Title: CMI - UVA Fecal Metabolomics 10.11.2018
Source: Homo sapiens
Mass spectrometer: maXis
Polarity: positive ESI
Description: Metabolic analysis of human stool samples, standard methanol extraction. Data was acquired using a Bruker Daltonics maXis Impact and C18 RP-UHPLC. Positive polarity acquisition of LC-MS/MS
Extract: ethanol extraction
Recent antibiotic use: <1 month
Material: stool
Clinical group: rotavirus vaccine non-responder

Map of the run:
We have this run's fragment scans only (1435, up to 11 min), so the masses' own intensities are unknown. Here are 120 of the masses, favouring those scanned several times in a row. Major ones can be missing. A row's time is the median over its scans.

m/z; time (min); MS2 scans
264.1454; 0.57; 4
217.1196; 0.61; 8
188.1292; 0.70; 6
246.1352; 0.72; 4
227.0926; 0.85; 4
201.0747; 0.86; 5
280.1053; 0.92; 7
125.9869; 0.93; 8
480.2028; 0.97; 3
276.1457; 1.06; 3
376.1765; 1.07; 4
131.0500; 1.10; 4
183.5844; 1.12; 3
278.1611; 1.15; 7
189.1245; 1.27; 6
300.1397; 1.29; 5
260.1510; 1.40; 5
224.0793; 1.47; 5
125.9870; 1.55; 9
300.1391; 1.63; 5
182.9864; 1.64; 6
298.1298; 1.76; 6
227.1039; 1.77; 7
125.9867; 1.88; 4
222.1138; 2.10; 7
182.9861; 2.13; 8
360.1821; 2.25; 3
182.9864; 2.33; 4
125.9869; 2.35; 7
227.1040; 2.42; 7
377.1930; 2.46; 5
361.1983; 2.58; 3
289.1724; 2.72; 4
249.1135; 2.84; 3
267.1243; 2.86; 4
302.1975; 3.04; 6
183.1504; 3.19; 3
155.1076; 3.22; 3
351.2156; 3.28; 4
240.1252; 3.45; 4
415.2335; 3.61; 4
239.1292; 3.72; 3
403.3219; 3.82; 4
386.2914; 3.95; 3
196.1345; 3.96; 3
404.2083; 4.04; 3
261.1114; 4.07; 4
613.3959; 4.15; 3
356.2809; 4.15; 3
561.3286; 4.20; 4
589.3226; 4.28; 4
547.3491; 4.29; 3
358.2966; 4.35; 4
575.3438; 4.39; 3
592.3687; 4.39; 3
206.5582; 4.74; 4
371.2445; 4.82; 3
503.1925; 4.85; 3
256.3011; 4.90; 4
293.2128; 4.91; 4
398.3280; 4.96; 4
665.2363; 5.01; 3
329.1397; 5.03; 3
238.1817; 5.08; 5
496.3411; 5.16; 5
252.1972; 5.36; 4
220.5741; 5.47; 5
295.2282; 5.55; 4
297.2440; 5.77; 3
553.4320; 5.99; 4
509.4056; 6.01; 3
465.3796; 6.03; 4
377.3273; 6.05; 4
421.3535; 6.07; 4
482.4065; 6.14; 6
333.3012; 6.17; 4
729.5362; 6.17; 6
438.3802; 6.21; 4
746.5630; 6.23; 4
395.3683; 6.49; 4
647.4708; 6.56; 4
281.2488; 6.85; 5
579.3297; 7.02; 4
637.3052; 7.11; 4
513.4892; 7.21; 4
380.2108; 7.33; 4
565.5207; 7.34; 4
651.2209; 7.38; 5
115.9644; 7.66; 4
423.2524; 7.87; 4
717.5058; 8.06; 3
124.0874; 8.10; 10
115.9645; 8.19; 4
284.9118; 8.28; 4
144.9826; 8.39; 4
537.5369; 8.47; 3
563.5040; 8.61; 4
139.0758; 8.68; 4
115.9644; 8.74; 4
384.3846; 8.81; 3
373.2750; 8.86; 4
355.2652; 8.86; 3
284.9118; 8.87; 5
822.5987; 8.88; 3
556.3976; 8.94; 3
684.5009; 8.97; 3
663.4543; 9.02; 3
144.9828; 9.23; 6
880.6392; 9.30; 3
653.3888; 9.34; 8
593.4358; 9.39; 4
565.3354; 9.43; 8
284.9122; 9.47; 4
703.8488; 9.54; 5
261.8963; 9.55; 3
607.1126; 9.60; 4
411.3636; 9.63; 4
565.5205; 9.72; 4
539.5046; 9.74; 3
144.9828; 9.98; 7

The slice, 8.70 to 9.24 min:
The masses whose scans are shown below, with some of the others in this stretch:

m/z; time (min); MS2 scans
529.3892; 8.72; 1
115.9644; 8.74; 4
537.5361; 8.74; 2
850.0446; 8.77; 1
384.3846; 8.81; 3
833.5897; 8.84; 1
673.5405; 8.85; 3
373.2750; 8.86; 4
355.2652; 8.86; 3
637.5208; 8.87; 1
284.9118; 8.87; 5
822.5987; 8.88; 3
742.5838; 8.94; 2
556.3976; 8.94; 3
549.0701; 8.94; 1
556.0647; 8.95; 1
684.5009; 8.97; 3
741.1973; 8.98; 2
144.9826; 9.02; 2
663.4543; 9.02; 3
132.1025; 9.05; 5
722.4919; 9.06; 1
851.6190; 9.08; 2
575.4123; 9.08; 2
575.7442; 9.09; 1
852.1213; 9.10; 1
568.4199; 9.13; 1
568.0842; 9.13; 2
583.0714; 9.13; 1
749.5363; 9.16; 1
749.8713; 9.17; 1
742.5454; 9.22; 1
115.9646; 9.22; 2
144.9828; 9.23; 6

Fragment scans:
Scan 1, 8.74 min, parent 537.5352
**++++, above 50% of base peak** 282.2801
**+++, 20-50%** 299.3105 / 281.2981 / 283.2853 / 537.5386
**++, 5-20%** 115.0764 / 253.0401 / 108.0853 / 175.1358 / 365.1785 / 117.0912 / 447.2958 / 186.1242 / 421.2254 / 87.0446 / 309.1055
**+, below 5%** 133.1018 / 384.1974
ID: C34H69N2O2+; most likely C34H68N2O2 as [M+H]+. No structure assigned. A better scan would help confirm this. (p = 0.75).
Ranked candidates for C34H68N2O2 [M+H]+:
- N-[2-(hexadecanoylamino)ethyl]hexadecanamide, CCCCCCCCCCCCCCCC(=O)NCCNC(=O)CCCCCCCCCCCCCCC 0.22
- 2-hexyl-N-[2-(2-hexyldecanoylamino)ethyl]decanamide, CCCCCCCCC(CCCCCC)C(=O)NCCNC(=O)C(CCCCCC)CCCCCCCC 0.05
- none of these 0.73
Peaks:
- 87.0446 C4H7O2+
- 115.0764 C6H11O2+
- 117.0912 C6H13O2+
- 133.1018 C10H13+
- 281.2981 C18H37N2+
- 282.2801 C18H36NO+
- 537.5386 C34H69N2O2+ precursor

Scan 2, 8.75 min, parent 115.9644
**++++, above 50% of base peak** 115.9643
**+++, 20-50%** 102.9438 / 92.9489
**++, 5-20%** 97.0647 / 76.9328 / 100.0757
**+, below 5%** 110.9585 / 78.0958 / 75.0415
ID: Reads as inorganic or metal-containing ion. A better scan would help confirm this. (p = 0.78)

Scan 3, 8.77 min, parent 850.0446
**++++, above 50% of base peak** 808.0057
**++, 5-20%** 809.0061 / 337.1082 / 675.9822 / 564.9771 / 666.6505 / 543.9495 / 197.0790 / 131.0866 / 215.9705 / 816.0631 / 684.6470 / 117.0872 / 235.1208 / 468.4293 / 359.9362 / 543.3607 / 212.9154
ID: Small ions: 131.0866 C10H11+.

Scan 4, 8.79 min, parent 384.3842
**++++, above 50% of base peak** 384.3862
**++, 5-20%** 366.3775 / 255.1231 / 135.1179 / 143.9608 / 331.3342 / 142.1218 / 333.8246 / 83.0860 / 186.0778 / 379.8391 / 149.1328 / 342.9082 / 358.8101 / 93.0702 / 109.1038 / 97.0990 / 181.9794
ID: Ion formula probably C24H50NO2+.

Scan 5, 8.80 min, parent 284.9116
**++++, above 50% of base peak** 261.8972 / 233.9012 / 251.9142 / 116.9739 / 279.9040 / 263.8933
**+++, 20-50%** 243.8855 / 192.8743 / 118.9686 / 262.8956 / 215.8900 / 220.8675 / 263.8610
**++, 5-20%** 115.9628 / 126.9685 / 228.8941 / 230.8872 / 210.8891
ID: Reads as inorganic or metal-containing ion. (p = 0.80)

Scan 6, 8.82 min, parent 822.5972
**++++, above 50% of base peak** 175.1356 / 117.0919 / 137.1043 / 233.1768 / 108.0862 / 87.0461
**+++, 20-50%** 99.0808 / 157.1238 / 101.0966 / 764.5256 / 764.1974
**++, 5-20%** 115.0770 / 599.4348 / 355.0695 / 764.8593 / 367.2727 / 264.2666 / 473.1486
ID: Small ions: 115.0770 C6H11O2+.

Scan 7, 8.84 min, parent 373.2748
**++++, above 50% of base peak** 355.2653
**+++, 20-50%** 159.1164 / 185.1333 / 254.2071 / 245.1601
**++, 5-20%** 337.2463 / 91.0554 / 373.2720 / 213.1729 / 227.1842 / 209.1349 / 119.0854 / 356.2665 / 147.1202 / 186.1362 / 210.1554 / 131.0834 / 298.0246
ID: The ion is C24H37O3+. (p = 0.99). Class: Steroids and steroid derivatives. Possibly formed in the source.
Peaks:
- 91.0554 C7H7+
- 119.0854 C9H11+
- 159.1164 C12H15+
- 185.1333 C14H17+
- 355.2653 C24H35O2+
- 373.2720 C24H37O3+ precursor

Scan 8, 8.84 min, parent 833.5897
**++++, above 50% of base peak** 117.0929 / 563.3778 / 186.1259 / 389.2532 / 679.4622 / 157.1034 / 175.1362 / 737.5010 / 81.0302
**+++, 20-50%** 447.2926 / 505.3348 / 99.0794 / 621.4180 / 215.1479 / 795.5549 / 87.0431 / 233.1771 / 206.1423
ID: Small ions: 117.0929 C6H13O2+, 87.0431 C4H7O2+.

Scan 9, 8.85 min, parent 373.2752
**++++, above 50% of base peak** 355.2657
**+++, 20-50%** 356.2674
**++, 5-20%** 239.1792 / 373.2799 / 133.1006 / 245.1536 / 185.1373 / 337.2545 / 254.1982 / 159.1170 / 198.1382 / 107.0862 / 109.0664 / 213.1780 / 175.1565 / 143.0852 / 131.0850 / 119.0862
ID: The ion is C24H37O3+. Possibly formed in the source. (p = 0.96).
Peaks:
- 107.0862 C8H11+
- 109.0664 C7H9O+
- 119.0862 C9H11+
- 131.0850 C10H11+
- 133.1006 C10H13+
- 143.0852 C11H11+
- 159.1170 C12H15+
- 239.1792 C18H23+
- 245.1536 C16H21O2+
- 337.2545 C24H33O+
- 355.2657 C24H35O2+
- 373.2799 C24H37O3+ precursor

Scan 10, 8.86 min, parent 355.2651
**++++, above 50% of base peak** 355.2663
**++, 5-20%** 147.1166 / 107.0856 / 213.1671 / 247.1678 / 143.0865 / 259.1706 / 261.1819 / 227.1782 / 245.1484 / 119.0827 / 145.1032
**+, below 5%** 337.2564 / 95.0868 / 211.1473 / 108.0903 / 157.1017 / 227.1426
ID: Ion formula probably C24H35O2+. Possibly formed in the source. (p = 0.88).
Peaks:
- 95.0868 C7H11+
- 107.0856 C8H11+
- 143.0865 C11H11+
- 145.1032 C11H13+
- 147.1166 C11H15+
- 157.1017 C12H13+
- 211.1473 C16H19+
- 227.1426 C16H19O+
- 259.1706 C17H23O2+
- 337.2564 C24H33O+
- 355.2663 C24H35O2+ precursor

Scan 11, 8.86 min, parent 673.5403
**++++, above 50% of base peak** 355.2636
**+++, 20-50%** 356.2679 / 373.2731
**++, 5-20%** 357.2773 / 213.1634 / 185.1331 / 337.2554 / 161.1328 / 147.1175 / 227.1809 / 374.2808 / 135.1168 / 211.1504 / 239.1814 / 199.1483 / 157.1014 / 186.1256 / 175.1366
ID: Likely CCCCCCCCC=CCCCCCCCC(=O)OC1CCC2(C)C(C1)CC(O)C1C2CC(O)C2(C)C(C(C)CCC(=O)O)CCC12 or a close isomer (C42H72O6, [M+H]+). (p = 0.88).
Ranked candidates for C42H72O6 [M+H]+:
- CCCCCCCCC=CCCCCCCCC(=O)OC1CCC2(C)C(C1)CC(O)C1C2CC(O)C2(C)C(C(C)CCC(=O)O)CCC12 0.11
- none of these 0.89
Peaks:
- 135.1168 C10H15+
- 147.1175 C11H15+
- 157.1014 C12H13+
- 161.1328 C12H17+
- 185.1331 C14H17+
- 199.1483 C15H19+
- 211.1504 C16H19+
- 213.1634 C16H21+
- 227.1809 C17H23+
- 239.1814 C18H23+
- 337.2554 C24H33O+
- 355.2636 C24H35O2+
- 357.2773 C24H37O2+
- 373.2731 C24H37O3+

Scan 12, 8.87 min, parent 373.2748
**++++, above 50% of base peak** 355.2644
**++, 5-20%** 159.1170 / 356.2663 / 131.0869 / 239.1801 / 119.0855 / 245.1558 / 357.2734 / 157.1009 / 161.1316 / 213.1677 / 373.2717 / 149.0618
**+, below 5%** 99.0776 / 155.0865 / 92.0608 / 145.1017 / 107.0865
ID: The ion is C24H37O3+. Possibly formed in the source. (p = 0.99).
Peaks:
- 107.0865 C8H11+
- 119.0855 C9H11+
- 131.0869 C10H11+
- 145.1017 C11H13+
- 149.0618 C9H9O2+
- 155.0865 C12H11+
- 157.1009 C12H13+
- 159.1170 C12H15+
- 239.1801 C18H23+
- 245.1558 C16H21O2+
- 355.2644 C24H35O2+
- 373.2717 C24H37O3+ precursor

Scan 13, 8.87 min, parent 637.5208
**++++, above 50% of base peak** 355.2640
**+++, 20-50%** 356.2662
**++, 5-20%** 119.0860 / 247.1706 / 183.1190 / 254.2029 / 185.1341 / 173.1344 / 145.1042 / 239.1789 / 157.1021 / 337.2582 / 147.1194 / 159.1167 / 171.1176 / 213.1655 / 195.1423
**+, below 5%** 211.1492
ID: Appears at about the same time as scan 11, and together they fit one molecule, C42H72O6, as [M+H]+ there and [M+H-2H2O]+ here. So this ion is probably C42H69O4+.
Peaks:
- 119.0860 C9H11+
- 157.1021 C12H13+
- 159.1167 C12H15+
- 171.1176 C13H15+
- 173.1344 C13H17+
- 183.1190 C14H15+
- 185.1341 C14H17+
- 211.1492 C16H19+
- 213.1655 C16H21+
- 239.1789 C18H23+
- 247.1706 C16H23O2+
- 355.2640 C24H35O2+

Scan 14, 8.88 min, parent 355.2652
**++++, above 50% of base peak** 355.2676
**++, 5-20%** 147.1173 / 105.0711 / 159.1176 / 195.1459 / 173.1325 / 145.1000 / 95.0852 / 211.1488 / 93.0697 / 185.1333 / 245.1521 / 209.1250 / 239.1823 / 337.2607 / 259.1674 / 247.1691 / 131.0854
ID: The ion is C24H35O2+. Possibly formed in the source. (p = 0.98).
Peaks:
- 93.0697 C7H9+
- 95.0852 C7H11+
- 105.0711 C8H9+
- 131.0854 C10H11+
- 147.1173 C11H15+
- 159.1176 C12H15+
- 173.1325 C13H17+
- 185.1333 C14H17+
- 211.1488 C16H19+
- 239.1823 C18H23+
- 247.1691 C16H23O2+
- 355.2676 C24H35O2+ precursor

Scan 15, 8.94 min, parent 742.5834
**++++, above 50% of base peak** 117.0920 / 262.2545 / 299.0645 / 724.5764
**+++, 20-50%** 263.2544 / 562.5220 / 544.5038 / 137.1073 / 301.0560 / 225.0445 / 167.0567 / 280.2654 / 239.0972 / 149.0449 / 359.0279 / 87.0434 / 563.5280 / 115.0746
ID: Mass differences fit H2O to 724.5764, C6H12O6 to 562.5220. Small ions: 87.0434 C4H7O2+.

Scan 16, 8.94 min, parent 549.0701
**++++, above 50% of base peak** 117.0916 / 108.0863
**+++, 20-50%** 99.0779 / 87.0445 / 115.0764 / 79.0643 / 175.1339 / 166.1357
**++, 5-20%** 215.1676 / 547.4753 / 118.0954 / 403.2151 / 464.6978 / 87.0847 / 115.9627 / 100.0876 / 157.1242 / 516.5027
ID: Small ions: 157.1242 C9H17O2+, 87.0445 C4H7O2+.

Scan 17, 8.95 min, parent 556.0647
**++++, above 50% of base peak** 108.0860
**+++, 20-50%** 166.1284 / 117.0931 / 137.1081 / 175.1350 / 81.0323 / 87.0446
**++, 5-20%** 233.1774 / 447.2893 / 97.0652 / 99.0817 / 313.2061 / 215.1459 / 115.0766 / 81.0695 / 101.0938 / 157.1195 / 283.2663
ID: Ion formula probably C22H18Cl2F6N3O3+. A better scan would help confirm this. (p = 0.72).
Ranked candidates for C22H17Cl2F6N3O3 [M+H]+:
- Fluralaner, Cc1cc(C2=NOC(c3cc(Cl)cc(Cl)c3)(C(F)(F)F)C2)ccc1C(=O)NCC(O)=NCC(F)(F)F 0.16
- none of these 0.84
Peaks:
- 81.0695 C6H9+
- 87.0446 C4H7O2+
- 97.0652 C6H9O+
- 99.0817 C6H11O+
- 115.0766 C6H11O2+
- 117.0931 C6H13O2+

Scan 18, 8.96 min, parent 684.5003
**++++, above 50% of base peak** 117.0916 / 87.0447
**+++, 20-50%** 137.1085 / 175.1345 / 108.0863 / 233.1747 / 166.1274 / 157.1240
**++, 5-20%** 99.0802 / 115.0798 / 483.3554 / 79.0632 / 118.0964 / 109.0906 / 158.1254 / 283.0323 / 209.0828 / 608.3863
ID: Small ions: 137.1085 C8H13N2+, 87.0447 C4H7O2+.

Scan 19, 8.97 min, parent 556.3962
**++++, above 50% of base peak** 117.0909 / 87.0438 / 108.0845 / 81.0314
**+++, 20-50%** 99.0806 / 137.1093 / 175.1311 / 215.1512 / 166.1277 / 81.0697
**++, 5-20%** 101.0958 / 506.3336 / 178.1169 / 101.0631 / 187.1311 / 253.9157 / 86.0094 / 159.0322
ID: Small ions: 137.1093 C8H13N2+, 87.0438 C4H7O2+.

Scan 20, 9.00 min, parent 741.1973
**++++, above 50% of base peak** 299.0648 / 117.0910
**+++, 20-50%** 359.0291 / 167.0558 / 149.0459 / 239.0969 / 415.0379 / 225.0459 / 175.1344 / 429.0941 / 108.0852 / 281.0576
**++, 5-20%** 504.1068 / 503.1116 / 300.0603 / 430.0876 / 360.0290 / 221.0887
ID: Reads as siloxane background ion. (p = 0.95)

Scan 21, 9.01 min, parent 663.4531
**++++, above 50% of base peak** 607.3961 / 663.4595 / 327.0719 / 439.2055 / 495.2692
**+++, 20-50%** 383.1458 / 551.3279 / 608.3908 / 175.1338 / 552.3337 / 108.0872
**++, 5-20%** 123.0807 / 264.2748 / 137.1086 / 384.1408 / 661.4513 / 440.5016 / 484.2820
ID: C42H64O4P+; most likely C42H63O4P as [M+H]+. No structure assigned. (p = 0.83).
Ranked candidates for C42H63O4P [M+H]+:
- Tris(2,4-di-tert-butylphenyl)phosphate, CC(C)(C)c1ccc(OP(=O)(Oc2ccc(C(C)(C)C)cc2C(C)(C)C)Oc2ccc(C(C)(C)C)cc2C(C)(C)C)c(C(C)(C)C)c1 0.22
- CC(C)(C)c1cc(OP(=O)(Oc2ccc(C(C)(C)C)cc2C(C)(C)C)Oc2ccc(C(C)(C)C)cc2C(C)(C)C)cc(C(C)(C)C)c1 0.03
- none of these 0.75
Peaks:
- 123.0807 C8H11O+
- 383.1458 C22H24O4P+
- 439.2055 C26H32O4P+
- 495.2692 C30H40O4P+
- 551.3279 C34H48O4P+
- 607.3961 C38H56O4P+
- 663.4595 C42H64O4P+ precursor

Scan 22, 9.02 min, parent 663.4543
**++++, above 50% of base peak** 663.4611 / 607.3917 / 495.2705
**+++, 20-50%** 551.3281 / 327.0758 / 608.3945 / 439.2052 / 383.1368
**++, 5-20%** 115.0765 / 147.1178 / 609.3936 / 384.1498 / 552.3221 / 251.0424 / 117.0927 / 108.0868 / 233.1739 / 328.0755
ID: The ion is C42H64O4P+. (p = 0.99).
Ranked candidates for C42H63O4P [M+H]+:
- Tris(2,4-di-tert-butylphenyl)phosphate, CC(C)(C)c1ccc(OP(=O)(Oc2ccc(C(C)(C)C)cc2C(C)(C)C)Oc2ccc(C(C)(C)C)cc2C(C)(C)C)c(C(C)(C)C)c1 0.19
- none of these 0.81
Peaks:
- 147.1178 C11H15+
- 439.2052 C26H32O4P+
- 495.2705 C30H40O4P+
- 551.3281 C34H48O4P+
- 607.3917 C38H56O4P+
- 663.4611 C42H64O4P+ precursor

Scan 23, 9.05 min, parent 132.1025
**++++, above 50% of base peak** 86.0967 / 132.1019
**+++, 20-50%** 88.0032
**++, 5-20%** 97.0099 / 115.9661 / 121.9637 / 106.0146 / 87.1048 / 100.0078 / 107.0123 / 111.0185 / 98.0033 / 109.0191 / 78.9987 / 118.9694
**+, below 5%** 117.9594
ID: C6H14NO2+; most likely C6H13NO2 as [M+H]+. No structure assigned. A better scan would help confirm this. (p = 0.93).
Ranked candidates for C6H13NO2 [M+H]+:
- Leucine, CC(C)CC(N)C(=O)O 0.47
- Isoleucine, CCC(C)C(N)C(=O)O 0.06
- none of these 0.47
Peaks:
- 86.0967 C5H12N+
- 132.1019 C6H14NO2+ precursor

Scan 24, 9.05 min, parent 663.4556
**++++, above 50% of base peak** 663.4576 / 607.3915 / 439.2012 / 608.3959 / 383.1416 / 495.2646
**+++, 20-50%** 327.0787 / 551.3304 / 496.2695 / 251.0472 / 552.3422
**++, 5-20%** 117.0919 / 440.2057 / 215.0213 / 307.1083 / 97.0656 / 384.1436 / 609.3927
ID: Level 3: C42H63O4P | [M+H]+ | Tris(2,4-di-tert-butylphenyl)phosphate or isomer | CC(C)(C)c1ccc(OP(=O)(Oc2ccc(C(C)(C)C)cc2C(C)(C)C)Oc2ccc(C(C)(C)C)cc2C(C)(C)C)c(C(C)(C)C)c1.
Peaks:
- 327.0787 C18H16O4P+
- 383.1416 C22H24O4P+
- 439.2012 C26H32O4P+
- 495.2646 C30H40O4P+
- 551.3304 C34H48O4P+
- 607.3915 C38H56O4P+

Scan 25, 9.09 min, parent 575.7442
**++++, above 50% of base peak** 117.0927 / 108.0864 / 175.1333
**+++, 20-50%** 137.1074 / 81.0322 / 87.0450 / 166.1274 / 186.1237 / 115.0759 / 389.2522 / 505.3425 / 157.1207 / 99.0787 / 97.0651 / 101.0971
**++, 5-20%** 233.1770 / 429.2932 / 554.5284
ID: Small ions: 117.0927 C6H13O2+, 87.0450 C4H7O2+.

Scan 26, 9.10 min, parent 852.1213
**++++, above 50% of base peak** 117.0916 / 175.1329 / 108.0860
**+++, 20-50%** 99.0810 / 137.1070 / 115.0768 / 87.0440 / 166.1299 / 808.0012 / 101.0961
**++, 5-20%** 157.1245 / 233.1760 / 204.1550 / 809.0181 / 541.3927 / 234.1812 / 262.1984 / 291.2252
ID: Small ions: 157.1245 C9H17O2+, 87.0440 C4H7O2+.

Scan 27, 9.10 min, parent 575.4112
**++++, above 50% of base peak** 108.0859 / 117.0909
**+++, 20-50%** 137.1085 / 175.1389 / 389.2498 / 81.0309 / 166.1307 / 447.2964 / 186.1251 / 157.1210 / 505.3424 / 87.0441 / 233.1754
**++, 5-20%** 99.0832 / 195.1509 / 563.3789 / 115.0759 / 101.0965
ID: Small ions: 137.1085 C8H13N2+, 87.0441 C4H7O2+.

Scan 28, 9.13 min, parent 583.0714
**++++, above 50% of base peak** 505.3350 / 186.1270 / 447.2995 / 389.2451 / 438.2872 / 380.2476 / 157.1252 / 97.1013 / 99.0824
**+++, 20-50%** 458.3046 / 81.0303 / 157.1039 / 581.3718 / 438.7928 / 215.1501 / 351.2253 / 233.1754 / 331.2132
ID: Small ions: 99.0824 C6H11O+, 97.1013 C7H13+.

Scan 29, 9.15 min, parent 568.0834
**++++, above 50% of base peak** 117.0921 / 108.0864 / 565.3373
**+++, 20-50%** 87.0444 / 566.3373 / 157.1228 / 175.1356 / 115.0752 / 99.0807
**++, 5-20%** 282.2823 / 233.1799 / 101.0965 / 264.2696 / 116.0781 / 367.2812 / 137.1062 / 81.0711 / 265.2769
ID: Small ions: 87.0444 C4H7O2+, 81.0711 C6H9+.

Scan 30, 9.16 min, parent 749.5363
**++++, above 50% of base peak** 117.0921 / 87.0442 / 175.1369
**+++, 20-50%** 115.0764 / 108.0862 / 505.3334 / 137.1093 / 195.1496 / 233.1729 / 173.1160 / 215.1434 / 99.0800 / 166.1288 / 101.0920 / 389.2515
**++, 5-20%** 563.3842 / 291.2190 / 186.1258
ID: Small ions: 137.1093 C8H13N2+, 87.0442 C4H7O2+.

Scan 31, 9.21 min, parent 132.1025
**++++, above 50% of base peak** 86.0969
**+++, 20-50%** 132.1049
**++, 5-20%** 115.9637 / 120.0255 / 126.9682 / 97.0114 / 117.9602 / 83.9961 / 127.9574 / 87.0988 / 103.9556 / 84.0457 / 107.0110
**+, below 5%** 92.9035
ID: C6H14NO2+; most likely C6H13NO2 as [M+H]+. No structure assigned. (p = 0.92).
Ranked candidates for C6H13NO2 [M+H]+:
- Leucine, CC(C)CC(N)C(=O)O 0.13
- Isoleucine, CCC(C)C(N)C(=O)O 0.04
- none of these 0.83
Peaks:
- 84.0457 C4H6NO+
- 86.0969 C5H12N+

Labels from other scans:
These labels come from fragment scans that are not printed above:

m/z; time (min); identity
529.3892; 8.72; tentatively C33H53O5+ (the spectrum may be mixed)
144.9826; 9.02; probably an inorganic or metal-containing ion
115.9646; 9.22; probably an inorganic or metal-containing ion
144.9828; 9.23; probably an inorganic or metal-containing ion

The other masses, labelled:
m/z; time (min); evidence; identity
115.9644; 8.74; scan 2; probably an inorganic or metal-containing ion
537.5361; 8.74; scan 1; probably C34H68N2O2 [M+H]+
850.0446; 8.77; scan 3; not assigned
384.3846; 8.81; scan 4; tentatively C24H50NO2+
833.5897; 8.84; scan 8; not assigned
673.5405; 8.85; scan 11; likely CCCCCCCCC=CCCCCCCCC(=O)OC1CCC2(C)C(C1)CC(O)C1C2CC(O)C2(C)C(C(C)CCC(=O)O)CCC12 or an isomer, C42H72O6 [M+H]+
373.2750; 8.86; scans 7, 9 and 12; C24H37O3+
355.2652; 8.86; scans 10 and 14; tentatively C24H35O2+
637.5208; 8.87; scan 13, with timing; probably [M+H-2H2O]+ of the molecule that gives 673.5405 (C42H72O6)
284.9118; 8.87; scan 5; probably an inorganic or metal-containing ion
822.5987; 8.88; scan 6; not assigned
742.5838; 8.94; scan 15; not assigned
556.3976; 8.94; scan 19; not assigned
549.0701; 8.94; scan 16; not assigned
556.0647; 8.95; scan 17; tentatively C22H18Cl2F6N3O3+
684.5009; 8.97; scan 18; not assigned
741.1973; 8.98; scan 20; probably a siloxane background ion
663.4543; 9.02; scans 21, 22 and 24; tentatively Tris(2,4-di-tert-butylphenyl)phosphate or an isomer, C42H63O4P [M+H]+, usually a lab contaminant
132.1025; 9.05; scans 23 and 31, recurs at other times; probably C6H13NO2 [M+H]+ (perhaps background, or a peak's tail)
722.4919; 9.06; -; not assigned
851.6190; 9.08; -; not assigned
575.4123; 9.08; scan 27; not assigned
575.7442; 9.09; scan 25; not assigned
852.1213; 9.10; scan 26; not assigned
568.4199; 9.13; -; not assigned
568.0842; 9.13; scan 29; not assigned
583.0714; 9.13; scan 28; not assigned
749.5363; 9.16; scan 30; not assigned
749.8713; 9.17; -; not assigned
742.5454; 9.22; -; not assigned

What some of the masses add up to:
- At 8.85 min, 2 masses probably come from one molecule, likely CCCCCCCCC=CCCCCCCCC(=O)OC1CCC2(C)C(C1)CC(O)C1C2CC(O)C2(C)C(C(C)CCC(=O)O)CCC12 or an isomer (C42H72O6): 673.5405 [M+H]+ and 637.5208 [M+H-2H2O]+.